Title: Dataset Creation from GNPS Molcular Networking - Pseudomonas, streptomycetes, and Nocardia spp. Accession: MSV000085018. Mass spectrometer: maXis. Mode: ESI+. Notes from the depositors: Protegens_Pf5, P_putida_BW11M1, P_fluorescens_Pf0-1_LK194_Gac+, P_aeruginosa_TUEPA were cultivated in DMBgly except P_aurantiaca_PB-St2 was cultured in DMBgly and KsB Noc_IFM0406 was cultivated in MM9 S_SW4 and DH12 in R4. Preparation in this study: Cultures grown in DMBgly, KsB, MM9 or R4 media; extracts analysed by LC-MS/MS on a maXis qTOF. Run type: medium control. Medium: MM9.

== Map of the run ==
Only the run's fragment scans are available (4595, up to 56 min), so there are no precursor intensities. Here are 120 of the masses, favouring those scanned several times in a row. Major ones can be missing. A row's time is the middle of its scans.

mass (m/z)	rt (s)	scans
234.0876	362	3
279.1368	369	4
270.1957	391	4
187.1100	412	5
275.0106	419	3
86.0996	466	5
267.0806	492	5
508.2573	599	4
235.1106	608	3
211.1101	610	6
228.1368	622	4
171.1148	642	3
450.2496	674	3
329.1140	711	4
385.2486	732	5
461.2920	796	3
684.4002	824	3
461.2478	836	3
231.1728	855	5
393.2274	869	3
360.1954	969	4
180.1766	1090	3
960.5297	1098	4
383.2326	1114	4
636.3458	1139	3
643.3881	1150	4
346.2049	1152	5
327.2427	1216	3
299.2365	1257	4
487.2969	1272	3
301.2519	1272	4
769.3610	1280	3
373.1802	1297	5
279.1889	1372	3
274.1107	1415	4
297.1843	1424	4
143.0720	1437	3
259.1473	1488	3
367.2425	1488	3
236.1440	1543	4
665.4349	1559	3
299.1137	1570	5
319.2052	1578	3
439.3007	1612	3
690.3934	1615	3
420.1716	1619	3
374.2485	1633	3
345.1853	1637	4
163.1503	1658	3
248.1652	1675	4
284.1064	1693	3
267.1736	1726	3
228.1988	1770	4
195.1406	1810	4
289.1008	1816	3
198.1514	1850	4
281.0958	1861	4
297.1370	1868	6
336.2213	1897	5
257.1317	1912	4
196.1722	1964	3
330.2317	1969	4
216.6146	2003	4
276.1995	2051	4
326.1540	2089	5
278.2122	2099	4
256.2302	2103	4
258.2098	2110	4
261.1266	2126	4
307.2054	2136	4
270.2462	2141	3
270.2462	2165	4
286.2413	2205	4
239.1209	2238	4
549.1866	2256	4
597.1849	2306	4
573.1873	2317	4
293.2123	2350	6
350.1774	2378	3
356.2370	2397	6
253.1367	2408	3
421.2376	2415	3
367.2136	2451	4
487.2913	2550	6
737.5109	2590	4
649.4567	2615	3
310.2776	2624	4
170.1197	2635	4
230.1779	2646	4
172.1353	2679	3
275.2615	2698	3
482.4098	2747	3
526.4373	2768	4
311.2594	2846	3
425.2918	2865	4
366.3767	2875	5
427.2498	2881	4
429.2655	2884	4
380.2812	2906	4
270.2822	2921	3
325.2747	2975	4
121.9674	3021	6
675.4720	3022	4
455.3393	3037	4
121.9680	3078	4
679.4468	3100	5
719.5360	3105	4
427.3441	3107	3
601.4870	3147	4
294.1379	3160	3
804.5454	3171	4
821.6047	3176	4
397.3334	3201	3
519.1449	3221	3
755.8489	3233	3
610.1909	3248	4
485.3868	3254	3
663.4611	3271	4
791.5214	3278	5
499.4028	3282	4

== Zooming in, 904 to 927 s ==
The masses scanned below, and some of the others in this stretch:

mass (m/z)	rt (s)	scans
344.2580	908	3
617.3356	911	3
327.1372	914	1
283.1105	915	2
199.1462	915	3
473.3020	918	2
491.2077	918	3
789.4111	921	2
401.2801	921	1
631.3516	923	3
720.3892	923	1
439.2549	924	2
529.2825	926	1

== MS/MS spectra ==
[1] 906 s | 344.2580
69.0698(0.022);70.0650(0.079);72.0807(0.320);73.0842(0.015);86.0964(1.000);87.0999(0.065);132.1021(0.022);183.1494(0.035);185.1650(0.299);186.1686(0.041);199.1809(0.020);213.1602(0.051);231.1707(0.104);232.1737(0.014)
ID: C17H34N3O4+; most likely C17H33N3O4 as [M+H]+. No structure assigned. Estimated probability 0.99. Likely class: Polypeptides.
Structure candidates for C17H33N3O4 [M+H]+, most likely first: Val-Ile-Ile, CCC(C)C(NC(=O)C(NC(=O)C(N)C(C)C)C(C)CC)C(=O)O (6%); Val-Ile-Leu, CCC(C)C(NC(=O)C(N)C(C)C)C(=O)NC(CC(C)C)C(=O)O (4%); Val-Leu-Ile, CCC(C)C(NC(=O)C(CC(C)C)NC(=O)C(N)C(C)C)C(=O)O (3%); other (87%)
Peak assignments: 231.1707 C11H23N2O3+; 213.1602 C11H21N2O2+; 185.1650 C10H21N2O+; 86.0964 C5H12N+; 72.0807 C4H10N+; 70.0650 C4H8N+

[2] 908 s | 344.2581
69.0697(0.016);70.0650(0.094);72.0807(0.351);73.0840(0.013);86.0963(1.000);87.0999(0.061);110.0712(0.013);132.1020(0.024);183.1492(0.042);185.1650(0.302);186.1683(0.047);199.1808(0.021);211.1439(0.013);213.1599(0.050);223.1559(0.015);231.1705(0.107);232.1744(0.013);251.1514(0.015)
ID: C17H34N3O4+; most likely C17H33N3O4 as [M+H]+. No structure assigned. Estimated probability 0.98. Likely class: Polypeptides.
Structure candidates for C17H33N3O4 [M+H]+, most likely first: Val-Ile-Ile, CCC(C)C(NC(=O)C(NC(=O)C(N)C(C)C)C(C)CC)C(=O)O (6%); Val-Ile-Leu, CCC(C)C(NC(=O)C(N)C(C)C)C(=O)NC(CC(C)C)C(=O)O (4%); Val-Leu-Ile, CCC(C)C(NC(=O)C(CC(C)C)NC(=O)C(N)C(C)C)C(=O)O (3%); other (87%)
Peak assignments: 231.1705 C11H23N2O3+; 213.1599 C11H21N2O2+; 185.1650 C10H21N2O+; 183.1492 C10H19N2O+; 86.0963 C5H12N+; 72.0807 C4H10N+; 70.0650 C4H8N+

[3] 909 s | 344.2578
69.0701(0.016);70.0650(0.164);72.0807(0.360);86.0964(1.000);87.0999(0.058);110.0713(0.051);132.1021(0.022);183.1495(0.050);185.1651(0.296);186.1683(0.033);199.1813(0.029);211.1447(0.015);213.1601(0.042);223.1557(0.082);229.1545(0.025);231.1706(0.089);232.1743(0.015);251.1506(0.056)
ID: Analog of H-Leu-Ile-OH (CCC(C)C(NC(=O)C(N)CC(C)C)C(=O)O); mass difference +99.0684, +C5H9NO. So [M+H]+ of C17H33N3O4. Probably a valine-size residue added; the site is not known. The link is tentative.
Peak assignments: 231.1706 C11H23N2O3+; 199.1813 C11H23N2O+; 185.1651 C10H21N2O+; 183.1495 C10H19N2O+; 132.1021 C6H14NO2+; 86.0964 C5H12N+; 72.0807 C4H10N+; 70.0650 C4H8N+; 69.0701 C5H9+

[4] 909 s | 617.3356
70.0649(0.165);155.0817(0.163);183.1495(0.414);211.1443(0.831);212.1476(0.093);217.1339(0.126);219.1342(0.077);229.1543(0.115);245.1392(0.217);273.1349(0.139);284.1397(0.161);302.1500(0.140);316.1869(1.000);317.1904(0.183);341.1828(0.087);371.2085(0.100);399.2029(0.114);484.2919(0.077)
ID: C30H45N6O8+; most likely C30H44N6O8 as [M+H]+. No structure assigned. Estimated probability 0.94. Likely class: Polypeptides.
Structure candidates for C30H44N6O8 [M+H]+, most likely first: CC(C)CC(NC(=O)C1CCCN1C(=O)C(Cc1ccccc1)NC(=O)C1CCCN1C(=O)CN)C(=O)NC(CO)C(=O)O (in silico) (8%); CCC(C)C(NC(=O)C1CCCN1C(=O)C(Cc1ccccc1)NC(=O)C1CCCN1C(=O)CN)C(=O)NC(CO)C(=O)O (in silico) (8%); other (84%)
Peak assignments: 371.2085 C20H27N4O3+; 341.1828 C15H25N4O5+; 316.1869 C14H26N3O5+; 302.1500 C16H20N3O3+; 284.1397 C16H18N3O2+; 273.1349 C14H17N4O2+; 229.1543 C11H21N2O3+; 219.1342 C9H19N2O4+; 217.1339 C13H17N2O+; 211.1443 C11H19N2O2+; 183.1495 C10H19N2O+; 155.0817 C7H11N2O2+; 70.0649 C4H8N+

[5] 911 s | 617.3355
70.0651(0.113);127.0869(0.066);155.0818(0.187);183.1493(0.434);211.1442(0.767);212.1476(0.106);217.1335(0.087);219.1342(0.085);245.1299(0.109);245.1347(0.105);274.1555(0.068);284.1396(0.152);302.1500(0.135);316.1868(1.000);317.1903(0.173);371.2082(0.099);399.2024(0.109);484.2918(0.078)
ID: C30H45N6O8+; most likely C30H44N6O8 as [M+H]+. No structure assigned. Estimated probability 0.96. Likely class: Polypeptides.
Structure candidates for C30H44N6O8 [M+H]+, most likely first: CC(C)CC(NC(=O)C1CCCN1C(=O)C(Cc1ccccc1)NC(=O)C1CCCN1C(=O)CN)C(=O)NC(CO)C(=O)O (in silico) (8%); CCC(C)C(NC(=O)C1CCCN1C(=O)C(Cc1ccccc1)NC(=O)C1CCCN1C(=O)CN)C(=O)NC(CO)C(=O)O (in silico) (8%); other (84%)
Peak assignments: 316.1868 C14H26N3O5+; 302.1500 C16H20N3O3+; 284.1396 C16H18N3O2+; 274.1555 C15H20N3O2+; 219.1342 C9H19N2O4+; 217.1335 C13H17N2O+; 211.1442 C11H19N2O2+; 183.1493 C10H19N2O+; 155.0818 C7H11N2O2+; 127.0869 C6H11N2O+; 70.0651 C4H8N+

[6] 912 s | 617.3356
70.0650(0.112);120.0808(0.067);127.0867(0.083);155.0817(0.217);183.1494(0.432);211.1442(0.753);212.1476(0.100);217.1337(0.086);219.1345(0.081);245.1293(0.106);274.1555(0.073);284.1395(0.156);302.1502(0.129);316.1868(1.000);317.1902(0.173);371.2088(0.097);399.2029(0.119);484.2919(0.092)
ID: C30H45N6O8+; most likely C30H44N6O8 as [M+H]+. No structure assigned. Estimated probability 0.97. Likely class: Polypeptides.
Structure candidates for C30H44N6O8 [M+H]+, most likely first: CC(C)CC(NC(=O)C1CCCN1C(=O)C(Cc1ccccc1)NC(=O)C1CCCN1C(=O)CN)C(=O)NC(CO)C(=O)O (in silico) (8%); CCC(C)C(NC(=O)C1CCCN1C(=O)C(Cc1ccccc1)NC(=O)C1CCCN1C(=O)CN)C(=O)NC(CO)C(=O)O (in silico) (8%); other (84%)
Peak assignments: 371.2088 C20H27N4O3+; 316.1868 C14H26N3O5+; 302.1502 C16H20N3O3+; 284.1395 C16H18N3O2+; 274.1555 C15H20N3O2+; 245.1293 C14H17N2O2+; 219.1345 C9H19N2O4+; 217.1337 C13H17N2O+; 211.1442 C11H19N2O2+; 183.1494 C10H19N2O+; 155.0817 C7H11N2O2+; 127.0867 C6H11N2O+; 120.0808 C8H10N+; 70.0650 C4H8N+

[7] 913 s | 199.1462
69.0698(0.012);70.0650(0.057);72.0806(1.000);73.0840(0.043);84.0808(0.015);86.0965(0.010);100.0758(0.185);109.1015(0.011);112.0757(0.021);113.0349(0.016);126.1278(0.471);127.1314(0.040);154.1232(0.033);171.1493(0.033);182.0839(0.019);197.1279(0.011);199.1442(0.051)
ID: Ion formula C10H19N2O2+; adduct and structure open. Estimated probability 1.00.
Peak assignments: 199.1442 C10H19N2O2+ precursor; 126.1278 C8H16N+ (loss of C2H3NO2); 100.0758 C5H10NO+ (loss of C5H9NO); 72.0806 C4H10N+; 70.0650 C4H8N+

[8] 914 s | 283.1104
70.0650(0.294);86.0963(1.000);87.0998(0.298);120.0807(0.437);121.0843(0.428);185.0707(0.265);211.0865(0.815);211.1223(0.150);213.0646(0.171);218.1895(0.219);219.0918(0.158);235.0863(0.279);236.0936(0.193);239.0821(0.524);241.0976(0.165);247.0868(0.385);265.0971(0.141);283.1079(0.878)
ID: Ion formula C16H15N2O3+; adduct and structure open. Estimated probability 0.99.
Peak assignments: 283.1079 C16H15N2O3+ precursor; 265.0971 C16H13N2O2+ (loss of H2O); 247.0868 C16H11N2O+ (loss of 2 H2O); 241.0976 C14H13N2O2+ (loss of C2H2O); 239.0821 C14H11N2O2+ (loss of C2H4O); 235.0863 C15H11N2O+ (loss of CH4O2); 219.0918 C15H11N2+ (loss of CH2O2 + H2O); 211.1223 C14H15N2+ (loss of C2O3); 211.0865 C13H11N2O+ (loss of C3H4O2); 185.0707 C11H9N2O+ (loss of C5H6O2); 120.0807 C8H10N+; 70.0650 C4H8N+

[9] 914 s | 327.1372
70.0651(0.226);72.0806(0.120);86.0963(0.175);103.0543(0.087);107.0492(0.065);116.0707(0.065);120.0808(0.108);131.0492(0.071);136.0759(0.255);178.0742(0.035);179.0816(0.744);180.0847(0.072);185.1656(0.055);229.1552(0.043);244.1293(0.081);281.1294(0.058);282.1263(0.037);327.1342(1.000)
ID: C18H19N2O4+; most likely C18H18N2O4 as [M+H]+. No structure assigned. Estimated probability 0.89.
Peak assignments: 327.1342 C18H19N2O4+ precursor; 281.1294 C17H17N2O2+ (loss of CH2O2); 179.0816 C9H11N2O2+; 136.0759 C8H10NO+; 131.0492 C9H7O+; 120.0808 C8H10N+; 116.0707 C5H10NO2+; 107.0492 C7H7O+; 103.0543 C8H7+; 86.0963 C5H12N+; 72.0806 C4H10N+; 70.0651 C4H8N+

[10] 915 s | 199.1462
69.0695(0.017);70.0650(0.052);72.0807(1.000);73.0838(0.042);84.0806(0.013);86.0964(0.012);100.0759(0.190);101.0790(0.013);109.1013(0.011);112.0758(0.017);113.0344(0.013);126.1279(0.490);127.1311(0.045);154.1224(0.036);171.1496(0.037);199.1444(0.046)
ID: Ion formula C10H19N2O2+; adduct and structure open. Estimated probability 1.00. Likely class: Carboxylic acids and derivatives.
Peak assignments: 199.1444 C10H19N2O2+ precursor; 126.1279 C8H16N+ (loss of C2H3NO2); 100.0759 C5H10NO+ (loss of C5H9NO); 72.0807 C4H10N+; 70.0650 C4H8N+

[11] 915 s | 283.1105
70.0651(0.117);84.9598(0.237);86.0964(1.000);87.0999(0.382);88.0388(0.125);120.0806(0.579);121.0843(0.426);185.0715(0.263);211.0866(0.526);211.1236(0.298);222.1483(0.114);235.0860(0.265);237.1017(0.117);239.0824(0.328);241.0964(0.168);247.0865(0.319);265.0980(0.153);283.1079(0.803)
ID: Ion formula C16H15N2O3+; adduct and structure open. Estimated probability 0.99.
Peak assignments: 283.1079 C16H15N2O3+ precursor; 265.0980 C16H13N2O2+ (loss of H2O); 247.0865 C16H11N2O+ (loss of 2 H2O); 239.0824 C14H11N2O2+ (loss of C2H4O); 237.1017 C15H13N2O+ (loss of CH2O2); 235.0860 C15H11N2O+ (loss of CH4O2); 211.1236 C14H15N2+ (loss of C2O3); 211.0866 C13H11N2O+ (loss of C3H4O2); 185.0715 C11H9N2O+ (loss of C5H6O2); 120.0806 C8H10N+; 88.0388 C3H6NO2+; 70.0651 C4H8N+

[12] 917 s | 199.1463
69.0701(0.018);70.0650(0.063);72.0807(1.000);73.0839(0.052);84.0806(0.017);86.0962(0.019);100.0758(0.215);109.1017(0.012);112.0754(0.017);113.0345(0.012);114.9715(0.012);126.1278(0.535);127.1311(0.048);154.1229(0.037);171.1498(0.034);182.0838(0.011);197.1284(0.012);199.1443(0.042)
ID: Ion formula C10H19N2O2+; adduct and structure open. Estimated probability 1.00.
Peak assignments: 199.1443 C10H19N2O2+ precursor; 126.1278 C8H16N+ (loss of C2H3NO2); 100.0758 C5H10NO+ (loss of C5H9NO); 72.0807 C4H10N+; 70.0650 C4H8N+

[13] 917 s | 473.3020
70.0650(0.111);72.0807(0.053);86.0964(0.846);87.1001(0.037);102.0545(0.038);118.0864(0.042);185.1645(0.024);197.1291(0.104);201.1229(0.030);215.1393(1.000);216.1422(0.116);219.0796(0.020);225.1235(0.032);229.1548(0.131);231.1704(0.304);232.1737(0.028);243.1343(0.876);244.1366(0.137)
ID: Ion formula C22H41N4O7+; adduct and structure open. Estimated probability 0.94.
Peak assignments: 243.1343 C11H19N2O4+; 231.1704 C11H23N2O3+; 229.1548 C11H21N2O3+; 215.1393 C10H19N2O3+; 197.1291 C10H17N2O2+; 118.0864 C5H12NO2+; 86.0964 C5H12N+; 72.0807 C4H10N+; 70.0650 C4H8N+

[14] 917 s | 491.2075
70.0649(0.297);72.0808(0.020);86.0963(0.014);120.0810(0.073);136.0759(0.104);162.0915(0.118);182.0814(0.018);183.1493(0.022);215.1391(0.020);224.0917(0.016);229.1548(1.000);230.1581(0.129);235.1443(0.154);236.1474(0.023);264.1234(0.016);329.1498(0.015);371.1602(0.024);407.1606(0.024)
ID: Candidate ion formulas, none certain: C25H35N2O4S2+ 0.39. Low-mass fragments fit 136.0759 C8H10NO+, 120.0810 C8H10N+, 70.0649 C4H8N+. Often a marker: 70.0649 (proline immonium); isomers are possible.

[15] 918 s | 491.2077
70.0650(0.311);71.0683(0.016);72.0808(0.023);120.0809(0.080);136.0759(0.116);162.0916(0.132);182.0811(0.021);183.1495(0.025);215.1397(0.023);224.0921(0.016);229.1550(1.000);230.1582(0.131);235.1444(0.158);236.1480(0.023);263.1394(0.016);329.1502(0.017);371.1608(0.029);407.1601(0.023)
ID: Candidate ion formulas, none certain: C24H31N2O9+ 0.32; C25H35N2O4S2+ 0.17. Low-mass fragments fit 136.0759 C8H10NO+, 120.0809 C8H10N+, 70.0650 C4H8N+. Often a marker: 70.0650 (proline immonium); isomers are possible.

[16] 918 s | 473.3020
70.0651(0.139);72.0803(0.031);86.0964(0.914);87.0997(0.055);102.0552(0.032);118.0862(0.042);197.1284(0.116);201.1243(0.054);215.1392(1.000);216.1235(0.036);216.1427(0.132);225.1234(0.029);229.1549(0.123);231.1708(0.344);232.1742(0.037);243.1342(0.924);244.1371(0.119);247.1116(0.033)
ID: Ion formula C22H41N4O7+; adduct and structure open. Estimated probability 0.99.
Peak assignments: 243.1342 C11H19N2O4+; 231.1708 C11H23N2O3+; 229.1549 C11H21N2O3+; 215.1392 C10H19N2O3+; 201.1243 C9H17N2O3+; 197.1284 C10H17N2O2+; 118.0862 C5H12NO2+; 86.0964 C5H12N+; 70.0651 C4H8N+

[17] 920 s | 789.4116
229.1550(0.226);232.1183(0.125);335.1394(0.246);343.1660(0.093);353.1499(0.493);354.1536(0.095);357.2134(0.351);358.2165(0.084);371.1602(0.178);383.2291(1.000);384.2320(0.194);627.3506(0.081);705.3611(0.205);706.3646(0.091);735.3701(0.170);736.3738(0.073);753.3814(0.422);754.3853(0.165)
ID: C38H57N6O12+; most likely C38H56N6O12 as [M+H]+. No structure assigned. Estimated probability 0.78.
Peak assignments: 753.3814 C38H53N6O10+ (loss of 2 H2O); 735.3701 C38H51N6O9+ (loss of 3 H2O); 627.3506 C32H47N6O7+; 371.1602 C20H23N2O5+; 335.1394 C20H19N2O3+; 232.1183 C10H18NO5+; 229.1550 C11H21N2O3+

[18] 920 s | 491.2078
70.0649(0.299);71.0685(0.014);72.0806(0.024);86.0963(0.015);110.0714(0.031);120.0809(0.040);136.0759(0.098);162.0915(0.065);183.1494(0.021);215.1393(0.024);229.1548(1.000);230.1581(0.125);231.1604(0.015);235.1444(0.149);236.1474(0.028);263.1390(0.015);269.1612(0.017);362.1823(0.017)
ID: Low-mass fragments fit 136.0759 C8H10NO+, 70.0649 C4H8N+. Often a marker: 70.0649 (proline immonium); isomers are possible.

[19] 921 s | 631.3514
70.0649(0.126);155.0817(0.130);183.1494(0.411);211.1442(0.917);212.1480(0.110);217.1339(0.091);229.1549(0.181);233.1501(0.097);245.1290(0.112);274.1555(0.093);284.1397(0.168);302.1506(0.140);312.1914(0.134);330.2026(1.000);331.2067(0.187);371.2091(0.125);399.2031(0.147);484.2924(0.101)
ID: C31H47N6O8+; most likely C31H46N6O8 as [M+H]+. No structure assigned. Estimated probability 0.94. Likely class: Polypeptides.
Peak assignments: 371.2091 C20H27N4O3+; 330.2026 C15H28N3O5+; 312.1914 C15H26N3O4+; 302.1506 C16H20N3O3+; 284.1397 C16H18N3O2+; 274.1555 C15H20N3O2+; 245.1290 C14H17N2O2+; 233.1501 C10H21N2O4+; 229.1549 C11H21N2O3+; 217.1339 C13H17N2O+; 211.1442 C11H19N2O2+; 183.1494 C10H19N2O+; 155.0817 C7H11N2O2+; 70.0649 C4H8N+

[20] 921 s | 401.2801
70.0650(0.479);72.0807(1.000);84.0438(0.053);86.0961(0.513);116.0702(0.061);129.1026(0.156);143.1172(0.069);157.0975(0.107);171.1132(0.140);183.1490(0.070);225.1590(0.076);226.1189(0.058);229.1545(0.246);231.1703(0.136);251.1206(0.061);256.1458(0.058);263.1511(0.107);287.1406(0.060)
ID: C19H37N4O5+; most likely C19H36N4O5 as [M+H]+. No structure assigned. Estimated probability 0.94.
Peak assignments: 231.1703 C11H23N2O3+; 229.1545 C11H21N2O3+; 226.1189 C10H16N3O3+; 225.1590 C12H21N2O2+; 183.1490 C10H19N2O+; 171.1132 C8H15N2O2+; 157.0975 C7H13N2O2+; 143.1172 C7H15N2O+; 129.1026 C6H13N2O+; 116.0702 C5H10NO2+; 86.0961 C5H12N+; 84.0438 C4H6NO+; 72.0807 C4H10N+; 70.0650 C4H8N+

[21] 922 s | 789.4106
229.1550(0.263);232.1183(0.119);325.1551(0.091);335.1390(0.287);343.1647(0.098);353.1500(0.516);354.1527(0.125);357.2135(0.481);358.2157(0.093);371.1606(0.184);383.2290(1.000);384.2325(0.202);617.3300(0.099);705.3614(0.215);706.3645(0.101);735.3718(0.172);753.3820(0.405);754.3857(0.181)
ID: C38H57N6O12+; most likely C38H56N6O12 as [M+H]+. No structure assigned. Estimated probability 0.78.
Peak assignments: 753.3820 C38H53N6O10+ (loss of 2 H2O); 735.3718 C38H51N6O9+ (loss of 3 H2O); 343.1647 C19H23N2O4+; 335.1390 C20H19N2O3+; 325.1551 C19H21N2O3+; 232.1183 C10H18NO5+; 229.1550 C11H21N2O3+

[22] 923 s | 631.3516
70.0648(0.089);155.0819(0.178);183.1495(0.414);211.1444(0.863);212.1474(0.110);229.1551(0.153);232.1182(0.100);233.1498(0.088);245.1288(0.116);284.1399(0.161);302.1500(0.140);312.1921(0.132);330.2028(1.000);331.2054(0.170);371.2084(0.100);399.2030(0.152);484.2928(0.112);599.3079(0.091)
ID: C31H47N6O8+; most likely C31H46N6O8 as [M+H]+. No structure assigned. Estimated probability 0.94. Likely class: Polypeptides.
Peak assignments: 371.2084 C20H27N4O3+; 330.2028 C15H28N3O5+; 312.1921 C15H26N3O4+; 302.1500 C16H20N3O3+; 284.1399 C16H18N3O2+; 245.1288 C14H17N2O2+; 233.1498 C10H21N2O4+; 232.1182 C10H18NO5+; 229.1551 C11H21N2O3+; 211.1444 C11H19N2O2+; 183.1495 C10H19N2O+; 155.0819 C7H11N2O2+; 70.0648 C4H8N+

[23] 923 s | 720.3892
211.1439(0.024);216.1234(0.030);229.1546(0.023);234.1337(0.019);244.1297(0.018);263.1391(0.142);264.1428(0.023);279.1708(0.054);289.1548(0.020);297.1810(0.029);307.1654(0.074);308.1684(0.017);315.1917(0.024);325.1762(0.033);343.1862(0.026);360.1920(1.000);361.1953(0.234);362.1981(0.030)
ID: Unassigned.

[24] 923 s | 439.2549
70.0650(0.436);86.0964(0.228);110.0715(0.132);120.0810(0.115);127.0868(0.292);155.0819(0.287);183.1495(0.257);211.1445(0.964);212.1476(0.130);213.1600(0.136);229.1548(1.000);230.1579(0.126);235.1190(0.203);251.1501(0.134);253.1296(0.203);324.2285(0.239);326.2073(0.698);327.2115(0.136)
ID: Low-mass fragments fit 155.0819 C7H11N2O2+, 127.0868 C6H11N2O+, 120.0810 C8H10N+, 110.0715 C5H8N3+, 86.0964 C5H12N+, 70.0650 C4H8N+. Often a marker: 86.0964 (leucine or isoleucine immonium), 70.0650 (proline immonium); isomers are possible.

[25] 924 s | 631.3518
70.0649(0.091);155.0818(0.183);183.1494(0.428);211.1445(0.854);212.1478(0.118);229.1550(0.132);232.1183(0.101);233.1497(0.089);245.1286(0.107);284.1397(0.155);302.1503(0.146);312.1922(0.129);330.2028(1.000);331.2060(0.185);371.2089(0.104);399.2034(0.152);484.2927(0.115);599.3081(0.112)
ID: C31H47N6O8+; most likely C31H46N6O8 as [M+H]+. No structure assigned. Estimated probability 0.94. Likely class: Polypeptides.
Peak assignments: 371.2089 C20H27N4O3+; 330.2028 C15H28N3O5+; 312.1922 C15H26N3O4+; 302.1503 C16H20N3O3+; 284.1397 C16H18N3O2+; 245.1286 C14H17N2O2+; 233.1497 C10H21N2O4+; 232.1183 C10H18NO5+; 229.1550 C11H21N2O3+; 211.1445 C11H19N2O2+; 183.1494 C10H19N2O+; 155.0818 C7H11N2O2+; 70.0649 C4H8N+

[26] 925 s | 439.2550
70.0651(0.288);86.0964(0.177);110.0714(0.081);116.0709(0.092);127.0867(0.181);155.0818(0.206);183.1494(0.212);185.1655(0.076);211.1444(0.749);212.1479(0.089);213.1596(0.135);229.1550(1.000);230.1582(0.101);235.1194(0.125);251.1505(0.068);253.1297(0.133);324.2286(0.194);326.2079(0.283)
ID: Low-mass fragments fit 155.0818 C7H11N2O2+, 127.0867 C6H11N2O+, 116.0709 C5H10NO2+, 110.0714 C5H8N3+, 86.0964 C5H12N+, 70.0651 C4H8N+. Often a marker: 86.0964 (leucine or isoleucine immonium), 70.0651 (proline immonium); isomers are possible.

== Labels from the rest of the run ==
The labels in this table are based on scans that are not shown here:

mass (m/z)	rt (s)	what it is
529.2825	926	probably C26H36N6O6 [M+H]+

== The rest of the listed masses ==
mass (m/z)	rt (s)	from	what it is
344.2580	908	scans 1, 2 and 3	probably C17H33N3O4 [M+H]+
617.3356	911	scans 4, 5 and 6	probably C30H44N6O8 [M+H]+
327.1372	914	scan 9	probably C18H18N2O4 [M+H]+
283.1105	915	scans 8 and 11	C16H15N2O3+
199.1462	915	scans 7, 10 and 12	C10H19N2O2+
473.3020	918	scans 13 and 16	C22H41N4O7+
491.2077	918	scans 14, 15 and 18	unlabelled
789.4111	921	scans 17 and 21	probably C38H56N6O12 [M+H]+
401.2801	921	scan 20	probably C19H36N4O5 [M+H]+
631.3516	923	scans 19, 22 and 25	probably C31H46N6O8 [M+H]+
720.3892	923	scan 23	unlabelled
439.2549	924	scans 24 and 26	unlabelled